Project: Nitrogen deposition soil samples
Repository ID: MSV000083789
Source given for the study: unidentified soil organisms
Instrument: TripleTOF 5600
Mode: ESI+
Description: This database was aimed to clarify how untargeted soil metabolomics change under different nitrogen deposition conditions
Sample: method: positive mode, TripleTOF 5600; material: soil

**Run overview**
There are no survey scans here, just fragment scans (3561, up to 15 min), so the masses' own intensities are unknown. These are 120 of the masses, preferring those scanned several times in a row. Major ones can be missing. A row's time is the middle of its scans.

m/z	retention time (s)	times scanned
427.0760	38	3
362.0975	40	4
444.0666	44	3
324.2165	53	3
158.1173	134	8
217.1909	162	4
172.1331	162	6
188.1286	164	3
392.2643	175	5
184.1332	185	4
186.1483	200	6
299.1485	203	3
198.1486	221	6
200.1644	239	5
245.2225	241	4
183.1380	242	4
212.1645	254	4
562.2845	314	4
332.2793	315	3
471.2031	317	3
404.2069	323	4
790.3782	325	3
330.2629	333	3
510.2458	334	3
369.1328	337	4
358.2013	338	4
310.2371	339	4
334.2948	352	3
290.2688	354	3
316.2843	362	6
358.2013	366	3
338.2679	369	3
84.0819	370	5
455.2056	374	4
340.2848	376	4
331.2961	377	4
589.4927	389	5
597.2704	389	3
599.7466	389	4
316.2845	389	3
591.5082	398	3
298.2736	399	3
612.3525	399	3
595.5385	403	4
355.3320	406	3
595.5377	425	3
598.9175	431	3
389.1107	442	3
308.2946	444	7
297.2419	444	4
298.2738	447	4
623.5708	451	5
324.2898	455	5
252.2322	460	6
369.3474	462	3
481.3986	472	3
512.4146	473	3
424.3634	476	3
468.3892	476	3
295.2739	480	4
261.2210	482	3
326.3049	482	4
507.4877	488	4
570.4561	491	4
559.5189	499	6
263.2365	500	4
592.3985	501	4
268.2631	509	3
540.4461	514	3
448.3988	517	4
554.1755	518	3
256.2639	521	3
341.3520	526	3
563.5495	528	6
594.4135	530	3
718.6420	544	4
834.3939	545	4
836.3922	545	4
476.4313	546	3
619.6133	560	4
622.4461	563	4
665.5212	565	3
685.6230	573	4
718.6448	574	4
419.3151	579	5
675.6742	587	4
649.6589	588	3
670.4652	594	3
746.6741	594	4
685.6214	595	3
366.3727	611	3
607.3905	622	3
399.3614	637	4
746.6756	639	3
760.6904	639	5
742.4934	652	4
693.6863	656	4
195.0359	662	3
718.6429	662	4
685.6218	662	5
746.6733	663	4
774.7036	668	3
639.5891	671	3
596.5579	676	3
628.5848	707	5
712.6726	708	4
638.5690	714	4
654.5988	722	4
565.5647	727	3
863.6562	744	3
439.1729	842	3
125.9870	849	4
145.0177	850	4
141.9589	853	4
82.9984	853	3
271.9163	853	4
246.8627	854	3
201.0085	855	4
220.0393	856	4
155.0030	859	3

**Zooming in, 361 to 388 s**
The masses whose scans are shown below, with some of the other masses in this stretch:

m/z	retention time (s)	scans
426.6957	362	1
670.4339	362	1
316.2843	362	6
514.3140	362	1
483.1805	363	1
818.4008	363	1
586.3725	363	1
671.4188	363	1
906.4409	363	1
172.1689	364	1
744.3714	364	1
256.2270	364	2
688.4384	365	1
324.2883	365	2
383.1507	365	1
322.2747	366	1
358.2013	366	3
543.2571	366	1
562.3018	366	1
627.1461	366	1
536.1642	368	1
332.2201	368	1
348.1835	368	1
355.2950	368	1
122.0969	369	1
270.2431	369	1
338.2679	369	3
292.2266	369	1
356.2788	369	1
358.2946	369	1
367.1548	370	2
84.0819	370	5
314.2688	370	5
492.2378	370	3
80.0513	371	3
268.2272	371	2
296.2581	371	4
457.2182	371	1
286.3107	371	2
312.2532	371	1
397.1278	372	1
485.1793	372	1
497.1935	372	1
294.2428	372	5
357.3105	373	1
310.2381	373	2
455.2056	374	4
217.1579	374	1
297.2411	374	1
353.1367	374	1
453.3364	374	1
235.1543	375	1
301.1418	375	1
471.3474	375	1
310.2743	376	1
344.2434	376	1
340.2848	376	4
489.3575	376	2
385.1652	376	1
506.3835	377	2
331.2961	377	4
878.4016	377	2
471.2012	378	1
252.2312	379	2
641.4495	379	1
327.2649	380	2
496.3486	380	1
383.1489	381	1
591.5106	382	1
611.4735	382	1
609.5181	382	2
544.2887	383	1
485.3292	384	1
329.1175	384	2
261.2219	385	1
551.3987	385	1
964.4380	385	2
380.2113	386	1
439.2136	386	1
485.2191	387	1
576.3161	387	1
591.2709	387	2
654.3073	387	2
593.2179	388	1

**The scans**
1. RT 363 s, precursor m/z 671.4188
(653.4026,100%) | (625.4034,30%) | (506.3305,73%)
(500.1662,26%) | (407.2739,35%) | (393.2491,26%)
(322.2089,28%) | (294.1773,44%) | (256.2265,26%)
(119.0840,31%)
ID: Ion formula probably C35H55N6O7+. A better scan would help confirm this.

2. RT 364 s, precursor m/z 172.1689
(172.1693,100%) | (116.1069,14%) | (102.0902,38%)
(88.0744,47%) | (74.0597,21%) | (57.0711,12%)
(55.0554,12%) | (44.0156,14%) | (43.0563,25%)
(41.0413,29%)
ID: Ion C10H22NO+, likely [M+H]+ of C10H21NO; structure open.
Ranked candidates for C10H21NO [M+H]+: Decanamide, CCCCCCCCCC(N)=O 49% | something else 51%

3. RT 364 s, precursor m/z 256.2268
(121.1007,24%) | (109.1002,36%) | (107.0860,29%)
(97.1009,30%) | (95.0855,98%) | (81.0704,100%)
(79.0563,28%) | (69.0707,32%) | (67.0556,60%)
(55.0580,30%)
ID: Ion formula C15H30NO2+; adduct and structure open.

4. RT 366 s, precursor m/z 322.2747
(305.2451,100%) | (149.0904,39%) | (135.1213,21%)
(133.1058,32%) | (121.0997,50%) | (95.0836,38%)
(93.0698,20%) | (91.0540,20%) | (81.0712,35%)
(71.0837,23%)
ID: Ion formula C20H36NO2+; adduct and structure open.

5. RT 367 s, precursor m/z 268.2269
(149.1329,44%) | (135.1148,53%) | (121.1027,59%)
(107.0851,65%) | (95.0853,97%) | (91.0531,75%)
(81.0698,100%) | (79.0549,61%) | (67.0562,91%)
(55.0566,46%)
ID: Ion formula C16H30NO2+; adduct and structure open.

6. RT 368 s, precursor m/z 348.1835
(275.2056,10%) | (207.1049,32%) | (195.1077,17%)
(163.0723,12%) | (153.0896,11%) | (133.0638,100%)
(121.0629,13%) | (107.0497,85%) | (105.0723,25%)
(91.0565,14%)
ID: Ion C19H26NO5+, likely [M+NH4]+ of C19H22O5; structure open. A better scan would help confirm this.

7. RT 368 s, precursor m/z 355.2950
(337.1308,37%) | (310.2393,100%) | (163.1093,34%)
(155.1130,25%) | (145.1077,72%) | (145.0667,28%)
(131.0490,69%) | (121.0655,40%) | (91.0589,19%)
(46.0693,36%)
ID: Ion formula C20H39N2O3+; adduct and structure open. This ion alone may not settle the call.

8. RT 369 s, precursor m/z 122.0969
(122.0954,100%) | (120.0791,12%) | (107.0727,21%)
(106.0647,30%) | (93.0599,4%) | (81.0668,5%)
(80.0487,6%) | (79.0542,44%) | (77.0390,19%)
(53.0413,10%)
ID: Ion C8H12N+, likely [M+H]+ of C8H11N; structure open.
Ranked candidates for C8H11N [M+H]+: 2,4,6-Trimethylpyridine, Cc1cc(C)nc(C)c1 15% | 2,3,6-trimethylpyridine, Cc1ccc(C)c(C)n1 6% | 2,3,5-Trimethylpyridine, Cc1cnc(C)c(C)c1 4% | something else 75%

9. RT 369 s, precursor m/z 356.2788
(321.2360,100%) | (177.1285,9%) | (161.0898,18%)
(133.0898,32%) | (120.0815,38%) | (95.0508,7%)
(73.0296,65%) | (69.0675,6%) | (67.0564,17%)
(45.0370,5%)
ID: Ion formula probably C20H38NO4+. This ion alone may not settle the call.

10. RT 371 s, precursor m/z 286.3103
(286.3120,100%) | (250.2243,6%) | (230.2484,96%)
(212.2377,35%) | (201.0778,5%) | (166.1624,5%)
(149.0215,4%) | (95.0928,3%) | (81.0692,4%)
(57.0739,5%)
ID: Ion C18H40NO+, likely [M+H]+ of C18H39NO; structure open.

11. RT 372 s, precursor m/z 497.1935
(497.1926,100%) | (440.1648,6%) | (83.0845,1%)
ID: Ion formula C29H30NaO6+; adduct and structure open. This ion alone may not settle the call.

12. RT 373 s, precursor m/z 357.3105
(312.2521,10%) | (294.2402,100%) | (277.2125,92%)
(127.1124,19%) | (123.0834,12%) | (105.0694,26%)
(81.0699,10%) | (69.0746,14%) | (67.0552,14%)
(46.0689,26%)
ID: Ion formula probably C20H41N2O3+. This ion alone may not settle the call.

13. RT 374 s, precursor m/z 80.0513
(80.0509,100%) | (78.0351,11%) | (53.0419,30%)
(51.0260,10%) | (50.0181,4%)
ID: Ion formula C5H6N+; adduct and structure open.

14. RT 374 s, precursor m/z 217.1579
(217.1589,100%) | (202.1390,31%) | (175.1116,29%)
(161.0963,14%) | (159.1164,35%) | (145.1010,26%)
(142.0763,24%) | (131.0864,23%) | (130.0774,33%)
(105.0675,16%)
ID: Ion formula C15H21O+; adduct and structure open.

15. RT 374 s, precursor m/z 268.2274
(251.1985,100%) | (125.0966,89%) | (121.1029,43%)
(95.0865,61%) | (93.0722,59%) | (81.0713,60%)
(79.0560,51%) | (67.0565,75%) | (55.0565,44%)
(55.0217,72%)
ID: Ion formula C16H30NO2+; adduct and structure open. A better scan would help confirm this.

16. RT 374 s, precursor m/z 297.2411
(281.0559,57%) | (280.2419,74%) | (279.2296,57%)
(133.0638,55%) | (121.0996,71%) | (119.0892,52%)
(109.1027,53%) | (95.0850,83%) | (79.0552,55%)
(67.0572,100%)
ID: Losses from the precursor: H2O to 279.2296. Ion formula probably C18H33O3+.

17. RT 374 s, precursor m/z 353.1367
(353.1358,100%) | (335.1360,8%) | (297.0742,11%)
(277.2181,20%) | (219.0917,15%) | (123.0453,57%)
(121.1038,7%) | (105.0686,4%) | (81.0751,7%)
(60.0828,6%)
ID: Losses from the precursor: C4H8 to 297.0742. Ion formula C21H21O5+; adduct and structure open. A better scan would help confirm this.

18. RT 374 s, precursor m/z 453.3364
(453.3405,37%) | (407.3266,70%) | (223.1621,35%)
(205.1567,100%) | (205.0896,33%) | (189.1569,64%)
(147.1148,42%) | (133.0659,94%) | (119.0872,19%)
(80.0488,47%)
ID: Ion formula probably C30H45O3+.
Ranked candidates: CC1CCC23CCC4(C)C5(C)CCC6C(C)(C)C(=O)CCC6(C)C5C=CC4(OC2=O)C3C1C as [M+H]+ 11% | fatsicarpain A, CC1(C)CCC2(C(=O)O)CCC3(C)C(=C2C1)C=CC1C2(C)CCC(O)C(C)(CO)C2CCC13C as [M+H-H2O]+ 4% | something else 85%

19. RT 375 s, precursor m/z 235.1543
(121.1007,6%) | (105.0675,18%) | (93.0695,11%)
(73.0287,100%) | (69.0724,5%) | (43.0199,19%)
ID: Ion formula probably C11H23O5+. This ion alone may not settle the call.

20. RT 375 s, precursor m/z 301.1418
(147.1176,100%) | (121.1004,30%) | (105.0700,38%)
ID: Ion formula probably C18H21O4+.
Ranked candidates for C18H20O4 [M+H]+: 5-[(4-butan-2-ylphenyl)methoxy]-2-hydroxybenzoic acid, CCC(C)c1ccc(COc2ccc(O)c(C(=O)O)c2)cc1 16% | something else 84%

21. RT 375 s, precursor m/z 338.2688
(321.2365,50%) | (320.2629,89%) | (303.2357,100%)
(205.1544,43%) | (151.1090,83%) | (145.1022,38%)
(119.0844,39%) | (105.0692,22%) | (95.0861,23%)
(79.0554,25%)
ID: Fragments with one fitting formula: 95.0861 C7H11+, 79.0554 C6H7+. No confident formula. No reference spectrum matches.

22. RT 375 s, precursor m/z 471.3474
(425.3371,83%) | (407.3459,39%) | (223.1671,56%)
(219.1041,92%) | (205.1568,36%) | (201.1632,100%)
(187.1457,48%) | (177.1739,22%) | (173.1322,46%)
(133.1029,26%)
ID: Ion formula C30H47O4+; adduct and structure open. Class: Prenol lipids.
Ranked candidates: euscaphic acid, CC1CCC2(C(=O)O)CCC3(C)C(=CCC4C5(C)CC(O)C(O)C(C)(C)C5CCC43C)C2C1(C)O as [M+H-H2O]+ 21% | C=C1CCC2(C(=O)O)CCC3(C)C(=CCC4C5(C)CC(O)C(O)C(C)(C)C5CCC43C)C2C1C as [M+H]+ 4% | uncaric acid, CC1CCC2(C(=O)O)CCC3(C)C(=CCC4C5(C)CCC(O)C(C)(C)C5C(O)CC43C)C2C1(C)O as [M+H-H2O]+ 4% | something else 71%

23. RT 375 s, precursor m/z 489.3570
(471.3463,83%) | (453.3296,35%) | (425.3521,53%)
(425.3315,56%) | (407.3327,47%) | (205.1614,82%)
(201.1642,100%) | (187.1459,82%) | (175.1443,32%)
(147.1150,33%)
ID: Losses from the precursor: H2O to 471.3463. Ion C30H49O5+, likely [M+H]+ of C30H48O5; structure open.

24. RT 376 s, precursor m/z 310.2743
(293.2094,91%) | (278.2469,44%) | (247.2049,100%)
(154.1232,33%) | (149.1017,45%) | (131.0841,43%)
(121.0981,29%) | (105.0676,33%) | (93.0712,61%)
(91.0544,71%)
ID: Losses from the precursor: CH4O to 278.2469. Ion formula probably C19H36NO2+.

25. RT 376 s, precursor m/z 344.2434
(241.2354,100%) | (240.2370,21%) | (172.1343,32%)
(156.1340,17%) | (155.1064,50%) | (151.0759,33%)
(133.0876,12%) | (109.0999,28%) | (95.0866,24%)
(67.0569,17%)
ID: Ion formula probably C18H34NO5+. A better scan would help confirm this.

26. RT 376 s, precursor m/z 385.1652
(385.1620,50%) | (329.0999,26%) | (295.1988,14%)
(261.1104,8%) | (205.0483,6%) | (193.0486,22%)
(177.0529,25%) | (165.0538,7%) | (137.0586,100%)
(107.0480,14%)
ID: [M+H]+ of C22H24O6; a weak lead is COc1ccc(C2COc3cc(OC)c(CC=C(C)C)c(O)c3C2=O)c(O)c1 or something close to it. Class: Isoflavonoids.

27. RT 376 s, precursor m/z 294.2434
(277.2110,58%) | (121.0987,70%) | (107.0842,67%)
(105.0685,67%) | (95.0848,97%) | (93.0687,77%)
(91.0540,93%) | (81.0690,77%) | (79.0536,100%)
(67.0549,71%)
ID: Ion formula C18H32NO2+; adduct and structure open.

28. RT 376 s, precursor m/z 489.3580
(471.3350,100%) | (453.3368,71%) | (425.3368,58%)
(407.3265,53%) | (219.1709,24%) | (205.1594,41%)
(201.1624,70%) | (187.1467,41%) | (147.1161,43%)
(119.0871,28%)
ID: Losses from the precursor: 2 H2O to 453.3368. Ion C30H49O5+, likely [M+H]+ of C30H48O5; structure open. Class: Prenol lipids.

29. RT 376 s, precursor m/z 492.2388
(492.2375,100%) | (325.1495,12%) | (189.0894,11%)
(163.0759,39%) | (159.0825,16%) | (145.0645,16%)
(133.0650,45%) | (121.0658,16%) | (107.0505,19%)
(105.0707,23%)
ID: Ion formula C29H34NO6+; adduct and structure open.

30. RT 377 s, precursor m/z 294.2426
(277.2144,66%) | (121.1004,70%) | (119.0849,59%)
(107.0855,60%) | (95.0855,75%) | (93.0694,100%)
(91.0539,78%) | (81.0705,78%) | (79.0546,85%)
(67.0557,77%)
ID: Ion formula C18H32NO2+; adduct and structure open.

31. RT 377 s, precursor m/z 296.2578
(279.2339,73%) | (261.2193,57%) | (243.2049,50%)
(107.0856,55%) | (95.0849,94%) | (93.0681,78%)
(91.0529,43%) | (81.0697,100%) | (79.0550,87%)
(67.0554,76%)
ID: Ion formula C18H34NO2+; adduct and structure open.

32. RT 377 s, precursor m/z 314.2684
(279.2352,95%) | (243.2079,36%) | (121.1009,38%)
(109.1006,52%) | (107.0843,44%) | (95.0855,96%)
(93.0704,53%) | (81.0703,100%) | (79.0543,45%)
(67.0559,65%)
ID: Ion formula C18H36NO3+; adduct and structure open.

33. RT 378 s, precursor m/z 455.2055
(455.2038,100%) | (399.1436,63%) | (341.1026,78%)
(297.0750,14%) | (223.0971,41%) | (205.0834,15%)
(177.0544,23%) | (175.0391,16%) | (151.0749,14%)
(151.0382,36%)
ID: Losses from the precursor: C4H8 to 399.1436. Ion C26H31O7+, likely [M+H]+ of C26H30O7; structure open.

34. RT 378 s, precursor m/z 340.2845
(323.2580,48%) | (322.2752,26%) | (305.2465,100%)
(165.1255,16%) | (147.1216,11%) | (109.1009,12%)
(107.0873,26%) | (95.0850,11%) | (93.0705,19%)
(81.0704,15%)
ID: Ion formula C20H38NO3+; adduct and structure open.

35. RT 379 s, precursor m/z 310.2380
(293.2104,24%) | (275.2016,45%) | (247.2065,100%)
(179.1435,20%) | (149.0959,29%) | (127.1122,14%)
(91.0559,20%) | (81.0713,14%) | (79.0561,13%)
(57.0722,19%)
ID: Ion formula C18H32NO3+; adduct and structure open.

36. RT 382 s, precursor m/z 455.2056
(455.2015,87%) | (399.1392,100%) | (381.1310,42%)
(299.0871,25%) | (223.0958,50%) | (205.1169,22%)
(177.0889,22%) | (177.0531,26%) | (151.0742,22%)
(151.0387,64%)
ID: Ion formula probably C24H32NaO7+. Class: Dibenzylbutane lignans.

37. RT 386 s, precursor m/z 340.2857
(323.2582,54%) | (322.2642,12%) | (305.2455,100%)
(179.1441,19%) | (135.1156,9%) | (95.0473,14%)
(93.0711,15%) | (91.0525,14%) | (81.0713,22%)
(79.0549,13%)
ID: Losses from the precursor: NH3 to 323.2582. Ion C20H38NO3+, likely [M+NH4]+ of C20H34O3; structure open.
Ranked candidates for C20H34O3 [M+NH4]+: 9-(5-heptylfuran-2-yl)nonanoic acid, CCCCCCCc1ccc(CCCCCCCCC(=O)O)o1 21% | 9-(5-hexyl-3-methylfuran-2-yl)nonanoic acid, CCCCCCc1cc(C)c(CCCCCCCCC(=O)O)o1 6% | something else 73%

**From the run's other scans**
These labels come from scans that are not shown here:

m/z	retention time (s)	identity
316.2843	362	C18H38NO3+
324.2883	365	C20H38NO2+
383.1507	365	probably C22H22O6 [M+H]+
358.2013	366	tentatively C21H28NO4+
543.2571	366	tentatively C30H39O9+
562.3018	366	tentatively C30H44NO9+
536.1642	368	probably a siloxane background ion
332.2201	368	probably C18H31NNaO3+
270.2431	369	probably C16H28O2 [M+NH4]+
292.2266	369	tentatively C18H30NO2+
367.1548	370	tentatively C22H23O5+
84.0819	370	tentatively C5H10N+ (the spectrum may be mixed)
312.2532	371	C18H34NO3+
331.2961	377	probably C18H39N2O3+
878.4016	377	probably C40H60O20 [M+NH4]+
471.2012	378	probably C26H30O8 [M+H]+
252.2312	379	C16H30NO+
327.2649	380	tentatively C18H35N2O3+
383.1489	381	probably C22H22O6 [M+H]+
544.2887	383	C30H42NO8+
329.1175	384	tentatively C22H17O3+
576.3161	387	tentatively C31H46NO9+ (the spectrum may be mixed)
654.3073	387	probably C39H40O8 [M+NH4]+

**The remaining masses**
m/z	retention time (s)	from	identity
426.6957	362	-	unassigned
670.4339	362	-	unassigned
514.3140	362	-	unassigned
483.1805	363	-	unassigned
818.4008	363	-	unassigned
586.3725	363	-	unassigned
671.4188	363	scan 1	tentatively C35H55N6O7+
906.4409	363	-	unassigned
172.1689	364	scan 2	probably C10H21NO [M+H]+
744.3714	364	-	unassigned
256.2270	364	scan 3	C15H30NO2+
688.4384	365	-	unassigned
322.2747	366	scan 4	C20H36NO2+
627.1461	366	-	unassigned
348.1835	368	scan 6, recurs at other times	probably C19H22O5 [M+NH4]+ (perhaps background, or a peak's tail)
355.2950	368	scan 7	probably C20H39N2O3+
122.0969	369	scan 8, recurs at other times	probably C8H11N [M+H]+ (perhaps background, or a peak's tail)
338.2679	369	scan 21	unassigned
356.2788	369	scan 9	tentatively C20H38NO4+
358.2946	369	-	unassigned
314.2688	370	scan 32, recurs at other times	C18H36NO3+ (perhaps background, or a peak's tail)
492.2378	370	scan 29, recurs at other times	C29H34NO6+ (perhaps background, or a peak's tail)
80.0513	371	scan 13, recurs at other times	probably C5H6N+ (perhaps background, or a peak's tail)
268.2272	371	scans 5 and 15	C16H30NO2+
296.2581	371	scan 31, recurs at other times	C18H34NO2+ (perhaps background, or a peak's tail)
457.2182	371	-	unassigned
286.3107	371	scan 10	probably C18H39NO [M+H]+
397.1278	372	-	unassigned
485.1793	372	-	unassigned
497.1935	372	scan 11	probably C29H30NaO6+
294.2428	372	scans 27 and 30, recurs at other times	C18H32NO2+ (perhaps background, or a peak's tail)
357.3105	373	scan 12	tentatively C20H41N2O3+
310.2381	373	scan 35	C18H32NO3+
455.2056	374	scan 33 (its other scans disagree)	probably C26H30O7 [M+H]+
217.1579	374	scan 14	C15H21O+
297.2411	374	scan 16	tentatively C18H33O3+
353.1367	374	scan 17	probably C21H21O5+
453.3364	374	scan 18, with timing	probably [M+H-2H2O]+ of the molecule that gives 489.3575 (C30H48O5)
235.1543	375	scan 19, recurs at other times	tentatively C11H23O5+ (perhaps background, or a peak's tail)
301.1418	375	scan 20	tentatively C18H21O4+
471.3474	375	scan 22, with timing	probably [M+H-H2O]+ of the molecule that gives 489.3575 (C30H48O5)
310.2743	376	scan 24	tentatively C19H36NO2+
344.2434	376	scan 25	tentatively C18H34NO5+
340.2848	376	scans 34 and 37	probably C20H34O3 [M+NH4]+
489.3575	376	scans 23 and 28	probably C30H48O5 [M+H]+
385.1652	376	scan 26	tentatively COc1ccc(C2COc3cc(OC)c(CC=C(C)C)c(O)c3C2=O)c(O)c1 or an isomer, C22H24O6 [M+H]+
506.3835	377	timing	probably [M+NH4]+ of the molecule that gives 489.3575 (C30H48O5)
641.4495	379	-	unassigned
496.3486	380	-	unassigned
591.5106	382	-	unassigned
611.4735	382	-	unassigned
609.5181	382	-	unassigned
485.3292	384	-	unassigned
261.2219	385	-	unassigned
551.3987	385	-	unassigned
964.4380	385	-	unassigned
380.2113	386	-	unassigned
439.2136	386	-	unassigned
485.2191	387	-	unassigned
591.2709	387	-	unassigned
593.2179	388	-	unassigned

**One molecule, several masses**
- At 376 s, 4 masses probably come from one molecule, C30H48O5: 489.3575 [M+H]+, 506.3835 [M+NH4]+, 471.3474 [M+H-H2O]+ and 453.3364 [M+H-2H2O]+.